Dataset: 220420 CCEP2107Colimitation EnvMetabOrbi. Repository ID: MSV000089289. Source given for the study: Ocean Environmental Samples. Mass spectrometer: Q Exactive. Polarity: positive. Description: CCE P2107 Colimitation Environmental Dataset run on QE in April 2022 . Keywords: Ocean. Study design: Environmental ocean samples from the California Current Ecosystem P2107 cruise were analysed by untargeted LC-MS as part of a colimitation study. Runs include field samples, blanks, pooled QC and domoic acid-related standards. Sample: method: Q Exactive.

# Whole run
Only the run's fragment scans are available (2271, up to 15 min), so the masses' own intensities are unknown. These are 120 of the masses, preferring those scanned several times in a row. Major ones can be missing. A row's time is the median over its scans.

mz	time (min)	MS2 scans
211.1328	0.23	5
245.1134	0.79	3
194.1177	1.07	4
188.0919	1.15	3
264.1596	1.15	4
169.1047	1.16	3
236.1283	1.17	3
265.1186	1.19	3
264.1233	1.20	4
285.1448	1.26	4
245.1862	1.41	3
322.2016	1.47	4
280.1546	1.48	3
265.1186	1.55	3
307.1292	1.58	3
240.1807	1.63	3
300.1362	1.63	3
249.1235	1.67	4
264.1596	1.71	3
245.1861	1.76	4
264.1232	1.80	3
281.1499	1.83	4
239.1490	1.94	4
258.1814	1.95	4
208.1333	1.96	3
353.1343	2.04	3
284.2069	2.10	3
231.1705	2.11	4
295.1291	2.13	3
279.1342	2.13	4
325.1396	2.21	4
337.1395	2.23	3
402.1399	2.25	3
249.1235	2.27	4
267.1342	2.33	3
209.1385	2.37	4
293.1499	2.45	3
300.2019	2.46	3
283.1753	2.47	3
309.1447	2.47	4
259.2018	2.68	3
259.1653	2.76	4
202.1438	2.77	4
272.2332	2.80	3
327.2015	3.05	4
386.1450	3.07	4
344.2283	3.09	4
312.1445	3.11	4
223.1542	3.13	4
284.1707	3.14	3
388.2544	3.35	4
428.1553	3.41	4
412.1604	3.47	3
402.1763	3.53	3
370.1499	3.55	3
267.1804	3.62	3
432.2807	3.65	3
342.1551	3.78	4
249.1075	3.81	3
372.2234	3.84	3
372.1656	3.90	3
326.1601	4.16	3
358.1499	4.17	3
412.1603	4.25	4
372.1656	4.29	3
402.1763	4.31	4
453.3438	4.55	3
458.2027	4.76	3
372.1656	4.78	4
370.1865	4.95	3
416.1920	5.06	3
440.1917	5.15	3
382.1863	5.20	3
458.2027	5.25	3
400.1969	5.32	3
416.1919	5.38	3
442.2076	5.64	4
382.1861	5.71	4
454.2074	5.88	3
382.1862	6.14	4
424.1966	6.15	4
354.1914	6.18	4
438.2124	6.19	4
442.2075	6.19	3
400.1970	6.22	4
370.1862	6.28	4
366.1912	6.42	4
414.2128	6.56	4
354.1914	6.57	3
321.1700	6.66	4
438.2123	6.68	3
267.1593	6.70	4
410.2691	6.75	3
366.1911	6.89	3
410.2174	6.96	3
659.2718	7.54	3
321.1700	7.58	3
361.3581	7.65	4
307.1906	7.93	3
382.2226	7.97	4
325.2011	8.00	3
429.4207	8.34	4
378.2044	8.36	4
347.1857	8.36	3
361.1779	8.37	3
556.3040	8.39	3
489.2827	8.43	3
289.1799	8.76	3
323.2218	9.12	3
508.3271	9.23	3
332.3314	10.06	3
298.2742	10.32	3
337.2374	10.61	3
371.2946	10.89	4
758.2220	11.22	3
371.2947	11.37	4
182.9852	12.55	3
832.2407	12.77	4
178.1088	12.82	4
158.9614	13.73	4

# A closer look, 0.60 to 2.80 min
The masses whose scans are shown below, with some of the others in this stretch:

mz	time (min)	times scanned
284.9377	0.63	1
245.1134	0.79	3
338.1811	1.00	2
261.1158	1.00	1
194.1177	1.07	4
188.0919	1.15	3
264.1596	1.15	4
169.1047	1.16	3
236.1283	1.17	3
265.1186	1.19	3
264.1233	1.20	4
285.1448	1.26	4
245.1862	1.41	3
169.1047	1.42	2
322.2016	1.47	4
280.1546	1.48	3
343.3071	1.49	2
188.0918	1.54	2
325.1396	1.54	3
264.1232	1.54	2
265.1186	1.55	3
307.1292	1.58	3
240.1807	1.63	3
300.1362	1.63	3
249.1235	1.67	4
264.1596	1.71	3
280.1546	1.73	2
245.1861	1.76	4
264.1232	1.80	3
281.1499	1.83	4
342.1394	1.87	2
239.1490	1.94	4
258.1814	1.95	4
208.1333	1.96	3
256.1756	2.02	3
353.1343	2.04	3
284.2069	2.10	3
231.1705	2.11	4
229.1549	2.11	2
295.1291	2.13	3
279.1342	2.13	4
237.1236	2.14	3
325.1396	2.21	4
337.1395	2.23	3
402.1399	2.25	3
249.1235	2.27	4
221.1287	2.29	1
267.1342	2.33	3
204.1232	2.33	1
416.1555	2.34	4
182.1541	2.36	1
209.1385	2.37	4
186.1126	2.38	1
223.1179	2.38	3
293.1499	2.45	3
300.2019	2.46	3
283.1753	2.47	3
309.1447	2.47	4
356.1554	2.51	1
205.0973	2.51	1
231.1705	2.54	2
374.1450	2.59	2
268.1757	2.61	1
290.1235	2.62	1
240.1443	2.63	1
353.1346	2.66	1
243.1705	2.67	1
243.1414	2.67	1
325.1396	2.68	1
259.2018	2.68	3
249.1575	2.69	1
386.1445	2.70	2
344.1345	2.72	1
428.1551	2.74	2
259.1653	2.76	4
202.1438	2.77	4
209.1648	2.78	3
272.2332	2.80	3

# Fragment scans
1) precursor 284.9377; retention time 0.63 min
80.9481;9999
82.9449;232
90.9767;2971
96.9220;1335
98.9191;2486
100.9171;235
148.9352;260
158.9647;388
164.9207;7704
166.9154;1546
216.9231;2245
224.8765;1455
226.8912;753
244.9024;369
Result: Reads as inorganic or metal-containing ion.

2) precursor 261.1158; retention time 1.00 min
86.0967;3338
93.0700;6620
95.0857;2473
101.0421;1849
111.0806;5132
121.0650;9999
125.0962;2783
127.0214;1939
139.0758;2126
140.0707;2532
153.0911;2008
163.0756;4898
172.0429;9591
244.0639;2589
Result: By mass alone: 153.0911 C9H13O2+, 139.0758 C8H11O2+, 125.0962 C8H13O+, 111.0806 C7H11O+, 95.0857 C7H11+, 93.0700 C7H9+. No confident formula. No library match.

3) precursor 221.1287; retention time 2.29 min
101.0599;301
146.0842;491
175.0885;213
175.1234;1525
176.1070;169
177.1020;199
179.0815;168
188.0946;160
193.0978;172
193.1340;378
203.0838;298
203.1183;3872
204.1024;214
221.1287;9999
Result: Ion formula C12H17N2O2+; adduct and structure open.
Fragment ions: 221.1287 C12H17N2O2+ (precursor) | 204.1024 C12H14NO2+ loss of NH3 | 203.1183 C12H15N2O+ loss of H2O | 193.1340 C11H17N2O+ loss of CO | 193.0978 C10H13N2O2+ loss of C2H4 | 179.0815 C9H11N2O2+ loss of C3H6 | 177.1020 C10H13N2O+ loss of C2H4O | 176.1070 C11H14NO+ loss of CH3NO | 175.1234 C11H15N2+ loss of CH2O2 | 146.0842 C9H10N2+• | 101.0599 C5H9O2+

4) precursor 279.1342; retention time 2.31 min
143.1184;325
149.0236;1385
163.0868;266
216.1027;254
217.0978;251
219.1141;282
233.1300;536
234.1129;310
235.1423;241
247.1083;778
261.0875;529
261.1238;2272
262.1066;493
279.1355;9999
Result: Ion formula C14H19N2O4+; adduct and structure open.
Fragment ions: 279.1355 C14H19N2O4+ (precursor) | 261.1238 C14H17N2O3+ loss of H2O | 247.1083 C13H15N2O3+ loss of CH4O | 234.1129 C13H16NO3+ loss of CH3NO | 217.0978 C12H13N2O2+ loss of C2H6O2 | 216.1027 C13H14NO2+ loss of CH5NO2 | 163.0868 C9H11N2O+ | 149.0236 C8H5O3+ | 143.1184 C7H15N2O+

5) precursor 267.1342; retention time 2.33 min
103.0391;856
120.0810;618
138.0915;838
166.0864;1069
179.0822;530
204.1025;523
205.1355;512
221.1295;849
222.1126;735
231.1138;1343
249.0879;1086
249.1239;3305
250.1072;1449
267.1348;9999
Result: Ion formula C13H19N2O4+; adduct and structure open.
Fragment ions: 267.1348 C13H19N2O4+ (precursor) | 250.1072 C13H16NO4+ loss of NH3 | 249.1239 C13H17N2O3+ loss of H2O | 231.1138 C13H15N2O2+ loss of 2 H2O | 222.1126 C12H16NO3+ loss of CH3NO | 221.1295 C12H17N2O2+ loss of CH2O2 | 204.1025 C12H14NO2+ loss of CH5NO2 | 179.0822 C9H11N2O2+ loss of C4H8O2 | 166.0864 C9H12NO2+ | 138.0915 C8H12NO+ | 120.0810 C8H10N+ | 103.0391 C4H7O3+

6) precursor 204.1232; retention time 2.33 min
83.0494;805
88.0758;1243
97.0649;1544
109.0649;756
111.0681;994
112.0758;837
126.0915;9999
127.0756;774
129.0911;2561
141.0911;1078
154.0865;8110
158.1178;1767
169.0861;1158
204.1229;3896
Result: Ion formula C9H18NO4+; adduct and structure open.
Fragment ions: 204.1229 C9H18NO4+ (precursor) | 169.0861 C9H13O3+ loss of H2O + NH3 | 158.1178 C8H16NO2+ loss of CH2O2 | 154.0865 C8H12NO2+ | 141.0911 C8H13O2+ loss of CH5NO2 | 129.0911 C7H13O2+ loss of C2H5NO2 | 127.0756 C7H11O2+ loss of C2H7NO2 | 109.0649 C7H9O+ | 97.0649 C6H9O+ | 83.0494 C5H7O+

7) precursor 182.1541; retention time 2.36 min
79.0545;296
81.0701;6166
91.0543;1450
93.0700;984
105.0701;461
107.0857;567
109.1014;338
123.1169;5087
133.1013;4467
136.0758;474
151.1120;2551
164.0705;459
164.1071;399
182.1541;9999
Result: Ion formula C11H20NO+; adduct and structure open.
Fragment ions: 182.1541 C11H20NO+ (precursor) | 151.1120 C10H15O+ loss of CH5N | 133.1013 C10H13+ | 123.1169 C9H15+ loss of C2H5NO | 109.1014 C8H13+ loss of C3H7NO | 107.0857 C8H11+ loss of C3H9NO | 105.0701 C8H9+ | 93.0700 C7H9+ loss of C4H11NO | 91.0543 C7H7+ | 81.0701 C6H9+ | 79.0545 C6H7+

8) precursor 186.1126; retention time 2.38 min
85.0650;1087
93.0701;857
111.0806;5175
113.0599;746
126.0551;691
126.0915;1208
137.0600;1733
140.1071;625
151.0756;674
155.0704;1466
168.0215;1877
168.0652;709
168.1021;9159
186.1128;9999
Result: Ion formula C9H16NO3+; adduct and structure open.
Fragment ions: 186.1128 C9H16NO3+ (precursor) | 168.1021 C9H14NO2+ loss of H2O | 155.0704 C8H11O3+ loss of CH5N | 151.0756 C9H11O2+ loss of H2O + NH3 | 140.1071 C8H14NO+ loss of CH2O2 | 137.0600 C8H9O2+ | 126.0915 C7H12NO+ loss of C2H4O2 | 126.0551 C6H8NO2+ loss of C3H8O | 113.0599 C6H9O2+ loss of C3H7NO | 111.0806 C7H11O+ loss of C2H5NO2 | 93.0701 C7H9+ loss of C2H7NO3 | 85.0650 C5H9O+

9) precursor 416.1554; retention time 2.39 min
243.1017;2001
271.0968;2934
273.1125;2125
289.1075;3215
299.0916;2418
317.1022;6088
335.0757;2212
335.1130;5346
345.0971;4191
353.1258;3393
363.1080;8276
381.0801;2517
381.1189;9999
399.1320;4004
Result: C18H26NO10+; most likely C18H22O10 as [M+NH4]+. No structure assigned.
Fragment ions: 381.1189 C18H21O9+ loss of H2O + NH3 | 363.1080 C18H19O8+ loss of 2 H2O + NH3 | 345.0971 C18H17O7+ | 335.1130 C17H19O7+ | 335.0757 C16H15O8+ | 317.1022 C17H17O6+ | 299.0916 C17H15O5+ | 289.1075 C16H17O5+ | 273.1125 C16H17O4+ | 271.0968 C16H15O4+ | 243.1017 C15H15O3+

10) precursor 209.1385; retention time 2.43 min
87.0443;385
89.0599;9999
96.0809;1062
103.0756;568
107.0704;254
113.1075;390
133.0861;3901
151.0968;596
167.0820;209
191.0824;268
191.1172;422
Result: C9H21O5+; most likely C9H20O5 as [M+H]+. No structure assigned. Likely class: Organooxygen compounds.
Fragment ions: 151.0968 C6H15O4+ loss of C3H6O | 133.0861 C6H13O3+ loss of C3H8O2 | 103.0756 C5H11O2+ | 89.0599 C4H9O2+
Ranked candidates for C9H20O5 [M+H]+: 2-[2-[2-(2-hydroxyethoxy)ethoxy]ethoxy]propan-1-ol, CC(CO)OCCOCCOCCO (in silico) (16%) | COCCOCCOCCOCCO (6%) | not listed (78%)

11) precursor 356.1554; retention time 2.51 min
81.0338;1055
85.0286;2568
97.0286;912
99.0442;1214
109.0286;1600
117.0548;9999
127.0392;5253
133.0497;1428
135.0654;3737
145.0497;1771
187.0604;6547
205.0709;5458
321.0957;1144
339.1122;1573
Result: C13H26NO10+; most likely C13H22O10 as [M+NH4]+. No structure assigned. Likely class: Glycerolipids.
Fragment ions: 205.0709 C8H13O6+ | 187.0604 C8H11O5+ | 145.0497 C6H9O4+ | 135.0654 C5H11O4+ | 133.0497 C5H9O4+ | 127.0392 C6H7O3+ | 117.0548 C5H9O3+ | 109.0286 C6H5O2+ | 99.0442 C5H7O2+ | 97.0286 C5H5O2+ | 85.0286 C4H5O2+ | 81.0338 C5H5O+

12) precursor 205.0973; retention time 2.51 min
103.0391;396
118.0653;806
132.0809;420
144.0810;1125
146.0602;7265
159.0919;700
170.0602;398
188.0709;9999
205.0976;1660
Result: C11H12N2O2, seen as [M+H]+. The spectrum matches Tryptophan, NC(Cc1c[nH]c2ccccc12)C(=O)O (MSI level 2). Alternative with the same formula: O=C(O)CNCc1c[nH]c2ccccc12. Belongs to Organoheterocyclic compounds / Indoles and derivatives.
Fragment ions: 205.0976 C11H13N2O2+ (precursor) | 188.0709 C11H10NO2+ loss of NH3 | 170.0602 C11H8NO+ loss of H2O + NH3 | 159.0919 C10H11N2+ loss of CH2O2 | 146.0602 C9H8NO+ loss of C2H5NO | 144.0810 C10H10N+ loss of CH3NO2 | 132.0809 C9H10N+ loss of C2H3NO2 | 118.0653 C8H8N+ loss of C3H5NO2

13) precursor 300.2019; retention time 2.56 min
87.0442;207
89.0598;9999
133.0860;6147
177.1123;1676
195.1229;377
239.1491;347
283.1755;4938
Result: C12H26O7, seen as [M+NH4]+; assigned to Hexaethylene glycol, OCCOCCOCCOCCOCCOCCO. Likely class: Organooxygen compounds.
Fragment ions: 283.1755 C12H27O7+ loss of NH3 | 133.0860 C6H13O3+ (piece *CCOCCOCCO) | 89.0598 C4H9O2+ (piece *CCOCCO)
Ranked candidates for C12H26O7 [M+NH4]+: Hexaethylene glycol, OCCOCCOCCOCCOCCOCCO (95%) | not listed (5%)

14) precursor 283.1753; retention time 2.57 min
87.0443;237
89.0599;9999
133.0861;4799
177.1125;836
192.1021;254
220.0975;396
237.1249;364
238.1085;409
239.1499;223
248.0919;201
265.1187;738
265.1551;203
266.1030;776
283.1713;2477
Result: Appears at about the same time as scan 13, and the two masses fit one molecule, C12H26O7, as [M+NH4]+ there and [M+H]+ here. Likely Hexaethylene glycol, OCCOCCOCCOCCOCCOCCO (C12H26O7, [M+H]+). Likely class: Organooxygen compounds.
Fragment ions: 177.1125 C8H17O4+ (piece *CCOCCOCCOCCO) | 133.0861 C6H13O3+ (piece *CCOCCOCCO) | 89.0599 C4H9O2+ (piece *CCOCCO)
Ranked candidates for C12H26O7 [M+H]+: Hexaethylene glycol, OCCOCCOCCOCCOCCOCCO (83%) | not listed (17%)

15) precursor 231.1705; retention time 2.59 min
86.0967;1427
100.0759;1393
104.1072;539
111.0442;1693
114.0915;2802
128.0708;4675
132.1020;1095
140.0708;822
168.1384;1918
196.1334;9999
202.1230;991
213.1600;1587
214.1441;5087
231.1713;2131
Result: C11H23N2O3+; most likely C11H22N2O3 as [M+H]+. No structure assigned.
Fragment ions: 231.1713 C11H23N2O3+ (precursor) | 214.1441 C11H20NO3+ loss of NH3 | 213.1600 C11H21N2O2+ loss of H2O | 196.1334 C11H18NO2+ loss of H2O + NH3 | 168.1384 C10H18NO+ loss of CH5NO2 | 132.1020 C6H14NO2+ loss of C5H9NO | 128.0708 C6H10NO2+ | 114.0915 C6H12NO+ | 111.0442 C6H7O2+ | 104.1072 C5H14NO+ | 100.0759 C5H10NO+ | 86.0967 C5H12N+

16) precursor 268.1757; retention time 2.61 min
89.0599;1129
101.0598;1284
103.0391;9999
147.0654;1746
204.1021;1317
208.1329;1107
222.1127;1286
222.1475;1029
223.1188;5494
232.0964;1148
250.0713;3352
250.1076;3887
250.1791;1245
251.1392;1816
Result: C11H26NO6+; most likely C11H22O6 as [M+NH4]+. No structure assigned.
Fragment ions: 223.1188 C9H19O6+ loss of C2H7N | 147.0654 C6H11O4+ | 103.0391 C4H7O3+ | 101.0598 C5H9O2+ | 89.0599 C4H9O2+

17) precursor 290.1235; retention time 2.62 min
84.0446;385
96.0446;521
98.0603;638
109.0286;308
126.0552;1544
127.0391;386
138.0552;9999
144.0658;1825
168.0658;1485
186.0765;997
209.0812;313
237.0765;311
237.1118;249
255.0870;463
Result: Ion formula C12H20NO7+; adduct and structure open. Likely class: Organooxygen compounds.
Fragment ions: 255.0870 C12H15O6+ loss of H2O + NH3 | 186.0765 C8H12NO4+ | 168.0658 C8H10NO3+ | 144.0658 C6H10NO3+ | 138.0552 C7H8NO2+ | 126.0552 C6H8NO2+ | 98.0603 C5H8NO+ | 96.0446 C5H6NO+

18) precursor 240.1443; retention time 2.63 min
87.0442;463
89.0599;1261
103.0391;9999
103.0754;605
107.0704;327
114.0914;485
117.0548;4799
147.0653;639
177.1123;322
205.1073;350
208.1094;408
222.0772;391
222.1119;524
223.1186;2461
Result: C9H22NO6+; most likely C9H18O6 as [M+NH4]+. No structure assigned. Likely class: Carboxylic acids and derivatives.
Fragment ions: 223.1186 C9H19O6+ loss of NH3 | 147.0653 C6H11O4+ | 117.0548 C5H9O3+ | 103.0754 C5H11O2+ | 103.0391 C4H7O3+ | 89.0599 C4H9O2+ | 87.0442 C4H7O2+
Ranked candidates for C9H18O6 [M+NH4]+: methyl 2-[2-[2-(2-hydroxyethoxy)ethoxy]ethoxy]acetate, COC(=O)COCCOCCOCCO (8%) | COCCOC(=O)COCCOCCO (in silico) (3%) | not listed (89%)

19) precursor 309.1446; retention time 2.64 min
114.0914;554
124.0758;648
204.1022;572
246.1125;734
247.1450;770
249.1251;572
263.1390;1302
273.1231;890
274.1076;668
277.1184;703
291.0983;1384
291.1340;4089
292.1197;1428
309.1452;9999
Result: Ion formula C15H21N2O5+; adduct and structure open.
Fragment ions: 309.1452 C15H21N2O5+ (precursor) | 291.1340 C15H19N2O4+ loss of H2O | 277.1184 C14H17N2O4+ loss of CH4O | 274.1076 C15H16NO4+ loss of H2O + NH3 | 273.1231 C15H17N2O3+ loss of 2 H2O | 263.1390 C14H19N2O3+ loss of CH2O2 | 247.1450 C14H19N2O2+ loss of CH2O3 | 246.1125 C14H16NO3+ loss of CH5NO2 | 204.1022 C12H14NO2+ | 124.0758 C7H10NO+ | 114.0914 C6H12NO+

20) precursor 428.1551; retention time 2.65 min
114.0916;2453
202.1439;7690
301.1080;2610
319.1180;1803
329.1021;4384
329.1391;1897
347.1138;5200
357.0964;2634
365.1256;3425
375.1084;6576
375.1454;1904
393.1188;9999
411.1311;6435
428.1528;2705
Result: Ion formula C19H26NO10+; adduct and structure open.
Fragment ions: 428.1528 C19H26NO10+ (precursor) | 393.1188 C19H21O9+ loss of H2O + NH3 | 375.1084 C19H19O8+ loss of 2 H2O + NH3 | 357.0964 C19H17O7+ | 347.1138 C18H19O7+ | 329.1021 C18H17O6+ | 319.1180 C17H19O6+ | 301.1080 C17H17O5+ | 202.1439 C10H20NO3+

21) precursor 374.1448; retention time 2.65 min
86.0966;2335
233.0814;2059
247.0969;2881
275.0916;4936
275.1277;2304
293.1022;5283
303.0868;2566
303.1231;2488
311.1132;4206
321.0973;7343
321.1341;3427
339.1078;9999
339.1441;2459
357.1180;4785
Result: Ion formula C16H24NO9+; adduct and structure open.
Fragment ions: 357.1180 C16H21O9+ loss of NH3 | 339.1078 C16H19O8+ loss of H2O + NH3 | 321.0973 C16H17O7+ loss of 2 H2O + NH3 | 311.1132 C15H19O7+ loss of CH5NO2 | 303.0868 C16H15O6+ | 293.1022 C15H17O6+ | 275.0916 C15H15O5+ | 247.0969 C14H15O4+ | 233.0814 C13H13O4+

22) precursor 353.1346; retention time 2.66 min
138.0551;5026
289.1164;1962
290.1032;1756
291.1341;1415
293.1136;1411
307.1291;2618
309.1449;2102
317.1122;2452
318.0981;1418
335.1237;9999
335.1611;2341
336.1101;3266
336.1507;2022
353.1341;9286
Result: Ion formula C16H21N2O7+; adduct and structure open.
Fragment ions: 353.1341 C16H21N2O7+ (precursor) | 335.1237 C16H19N2O6+ loss of H2O | 318.0981 C16H16NO6+ loss of H2O + NH3 | 309.1449 C15H21N2O5+ loss of CO2 | 307.1291 C15H19N2O5+ loss of CH2O2 | 293.1136 C14H17N2O5+ loss of C2H4O2 | 291.1341 C15H19N2O4+ loss of CH2O3 | 290.1032 C15H16NO5+ loss of CH5NO2 | 289.1164 C12H19NO7+• | 138.0551 C7H8NO2+

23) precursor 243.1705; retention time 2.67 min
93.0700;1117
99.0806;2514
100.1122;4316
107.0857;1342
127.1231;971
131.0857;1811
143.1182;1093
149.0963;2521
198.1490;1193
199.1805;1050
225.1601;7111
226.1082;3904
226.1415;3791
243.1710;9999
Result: C12H23N2O3+; most likely C12H22N2O3 as [M+H]+. No structure assigned.
Fragment ions: 243.1710 C12H23N2O3+ (precursor) | 225.1601 C12H21N2O2+ loss of H2O | 199.1805 C11H23N2O+ loss of CO2 | 198.1490 C11H20NO2+ loss of CH3NO | 149.0963 C10H13O+ | 143.1182 C7H15N2O+ | 131.0857 C10H11+ | 127.1231 C7H15N2+ | 107.0857 C8H11+ | 100.1122 C6H14N+ | 99.0806 C6H11O+ | 93.0700 C7H9+

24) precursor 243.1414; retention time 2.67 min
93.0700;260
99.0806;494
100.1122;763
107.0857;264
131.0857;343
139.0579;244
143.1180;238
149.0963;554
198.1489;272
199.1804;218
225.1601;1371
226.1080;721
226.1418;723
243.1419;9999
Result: By mass alone: 143.1180 C7H15N2O+, 107.0857 C8H11+, 99.0806 C6H11O+, 93.0700 C7H9+. No confident formula. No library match.

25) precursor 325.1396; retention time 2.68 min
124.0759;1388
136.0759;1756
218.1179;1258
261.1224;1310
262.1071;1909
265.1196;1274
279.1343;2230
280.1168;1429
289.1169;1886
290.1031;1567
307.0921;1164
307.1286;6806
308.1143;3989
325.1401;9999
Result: Ion formula C15H21N2O6+; adduct and structure open.
Fragment ions: 325.1401 C15H21N2O6+ (precursor) | 307.1286 C15H19N2O5+ loss of H2O | 290.1031 C15H16NO5+ loss of H2O + NH3 | 279.1343 C14H19N2O4+ loss of CH2O2 | 265.1196 C13H17N2O4+ loss of C2H4O2 | 262.1071 C14H16NO4+ loss of CH5NO2 | 218.1179 C13H16NO2+ | 136.0759 C8H10NO+ | 124.0759 C7H10NO+

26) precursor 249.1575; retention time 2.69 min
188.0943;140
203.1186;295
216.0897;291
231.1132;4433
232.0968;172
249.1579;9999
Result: Ion formula C12H22N2NaO2+; adduct and structure open. Another ion of the same compound would help confirm this.

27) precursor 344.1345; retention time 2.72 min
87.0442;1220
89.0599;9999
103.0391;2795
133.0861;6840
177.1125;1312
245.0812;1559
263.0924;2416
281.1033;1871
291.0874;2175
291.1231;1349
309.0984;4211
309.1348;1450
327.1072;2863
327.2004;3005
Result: C15H22NO8+; most likely C15H18O8 as [M+NH4]+. No structure assigned.
Fragment ions: 327.1072 C15H19O8+ loss of NH3 | 291.0874 C15H15O6+ loss of 2 H2O + NH3 | 263.0924 C14H15O5+ | 245.0812 C14H13O4+ | 177.1125 C8H17O4+ | 133.0861 C6H13O3+ | 103.0391 C4H7O3+ | 89.0599 C4H9O2+ | 87.0442 C4H7O2+

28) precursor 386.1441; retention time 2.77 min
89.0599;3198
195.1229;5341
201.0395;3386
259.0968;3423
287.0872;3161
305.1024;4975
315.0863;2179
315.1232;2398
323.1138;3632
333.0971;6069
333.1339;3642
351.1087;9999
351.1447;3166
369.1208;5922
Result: C17H24NO9+; most likely C17H20O9 as [M+NH4]+. No structure assigned.
Fragment ions: 351.1087 C17H19O8+ loss of H2O + NH3 | 333.0971 C17H17O7+ loss of 2 H2O + NH3 | 323.1138 C16H19O7+ loss of CH5NO2 | 315.0863 C17H15O6+ | 305.1024 C16H17O6+ | 259.0968 C15H15O4+ | 201.0395 C8H9O6+ | 195.1229 C8H19O5+ | 89.0599 C4H9O2+

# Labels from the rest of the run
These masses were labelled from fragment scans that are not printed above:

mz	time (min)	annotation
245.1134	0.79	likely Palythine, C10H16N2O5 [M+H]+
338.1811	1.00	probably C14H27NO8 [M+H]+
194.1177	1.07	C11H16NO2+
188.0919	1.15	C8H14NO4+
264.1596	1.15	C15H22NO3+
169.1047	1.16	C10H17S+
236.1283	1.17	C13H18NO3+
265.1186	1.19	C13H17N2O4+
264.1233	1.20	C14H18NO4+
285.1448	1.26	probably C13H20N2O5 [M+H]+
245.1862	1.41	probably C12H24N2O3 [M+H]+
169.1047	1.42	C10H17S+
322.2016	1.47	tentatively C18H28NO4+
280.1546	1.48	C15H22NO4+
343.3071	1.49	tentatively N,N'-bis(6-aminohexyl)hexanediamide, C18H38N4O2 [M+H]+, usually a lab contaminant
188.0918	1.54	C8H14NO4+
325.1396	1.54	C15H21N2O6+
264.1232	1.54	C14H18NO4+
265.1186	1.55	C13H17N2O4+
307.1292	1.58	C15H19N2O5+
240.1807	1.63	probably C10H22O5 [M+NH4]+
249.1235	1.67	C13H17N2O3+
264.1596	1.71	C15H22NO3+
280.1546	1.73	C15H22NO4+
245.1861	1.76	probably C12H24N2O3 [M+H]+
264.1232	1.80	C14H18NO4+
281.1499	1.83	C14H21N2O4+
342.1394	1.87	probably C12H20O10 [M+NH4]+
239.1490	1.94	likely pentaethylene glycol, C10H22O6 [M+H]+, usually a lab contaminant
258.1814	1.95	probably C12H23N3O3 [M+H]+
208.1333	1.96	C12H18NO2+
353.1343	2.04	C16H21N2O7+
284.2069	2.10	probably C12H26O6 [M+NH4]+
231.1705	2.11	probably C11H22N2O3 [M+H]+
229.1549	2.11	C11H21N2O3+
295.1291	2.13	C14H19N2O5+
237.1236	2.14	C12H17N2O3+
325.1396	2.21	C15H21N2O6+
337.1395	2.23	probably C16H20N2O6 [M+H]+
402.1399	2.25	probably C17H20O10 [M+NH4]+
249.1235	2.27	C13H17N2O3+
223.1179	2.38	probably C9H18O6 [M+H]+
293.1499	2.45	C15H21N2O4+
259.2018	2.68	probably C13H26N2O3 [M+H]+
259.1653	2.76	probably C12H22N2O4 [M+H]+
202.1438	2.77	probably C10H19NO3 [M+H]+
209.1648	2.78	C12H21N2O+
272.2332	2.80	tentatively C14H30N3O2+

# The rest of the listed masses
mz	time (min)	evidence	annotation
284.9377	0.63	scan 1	probably an inorganic or metal-containing ion
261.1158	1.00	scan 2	unassigned
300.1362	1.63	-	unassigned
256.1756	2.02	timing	probably [M+NH4]+ of the molecule that gives 239.1490 (likely pentaethylene glycol), usually a lab contaminant
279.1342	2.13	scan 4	C14H19N2O4+
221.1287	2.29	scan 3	C12H17N2O2+
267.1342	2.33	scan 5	C13H19N2O4+
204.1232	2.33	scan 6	C9H18NO4+
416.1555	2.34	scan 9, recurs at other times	probably C18H22O10 [M+NH4]+ (perhaps background, or a peak's tail)
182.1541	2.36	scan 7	C11H20NO+
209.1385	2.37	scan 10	probably C9H20O5 [M+H]+
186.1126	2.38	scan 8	C9H16NO3+
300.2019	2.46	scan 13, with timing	probably [M+NH4]+ of the molecule that gives 283.1753 (likely Hexaethylene glycol), usually a lab contaminant
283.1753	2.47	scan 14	likely Hexaethylene glycol, C12H26O7 [M+H]+, usually a lab contaminant
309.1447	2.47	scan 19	C15H21N2O5+
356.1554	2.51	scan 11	probably C13H22O10 [M+NH4]+
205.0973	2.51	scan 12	putatively Tryptophan or an isomer, C11H12N2O2 [M+H]+
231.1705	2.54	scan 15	probably C11H22N2O3 [M+H]+
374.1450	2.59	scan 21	C16H24NO9+
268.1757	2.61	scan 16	probably C11H22O6 [M+NH4]+
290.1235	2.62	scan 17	C12H20NO7+
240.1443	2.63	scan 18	probably C9H18O6 [M+NH4]+
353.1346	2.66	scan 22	C16H21N2O7+
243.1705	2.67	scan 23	probably C12H22N2O3 [M+H]+
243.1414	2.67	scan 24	unassigned
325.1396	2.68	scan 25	C15H21N2O6+
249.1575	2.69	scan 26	probably C12H22N2NaO2+
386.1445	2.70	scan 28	probably C17H20O9 [M+NH4]+
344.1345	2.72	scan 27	probably C15H18O8 [M+NH4]+
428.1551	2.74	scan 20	C19H26NO10+

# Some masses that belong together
- At 1.94 min, 2 masses probably come from one molecule, likely pentaethylene glycol (C10H22O6), usually a lab contaminant: 239.1490 [M+H]+ and 256.1756 [M+NH4]+.
- At 2.47 min, 2 masses probably come from one molecule, likely Hexaethylene glycol (C12H26O7), usually a lab contaminant: 283.1753 [M+H]+ and 300.2019 [M+NH4]+.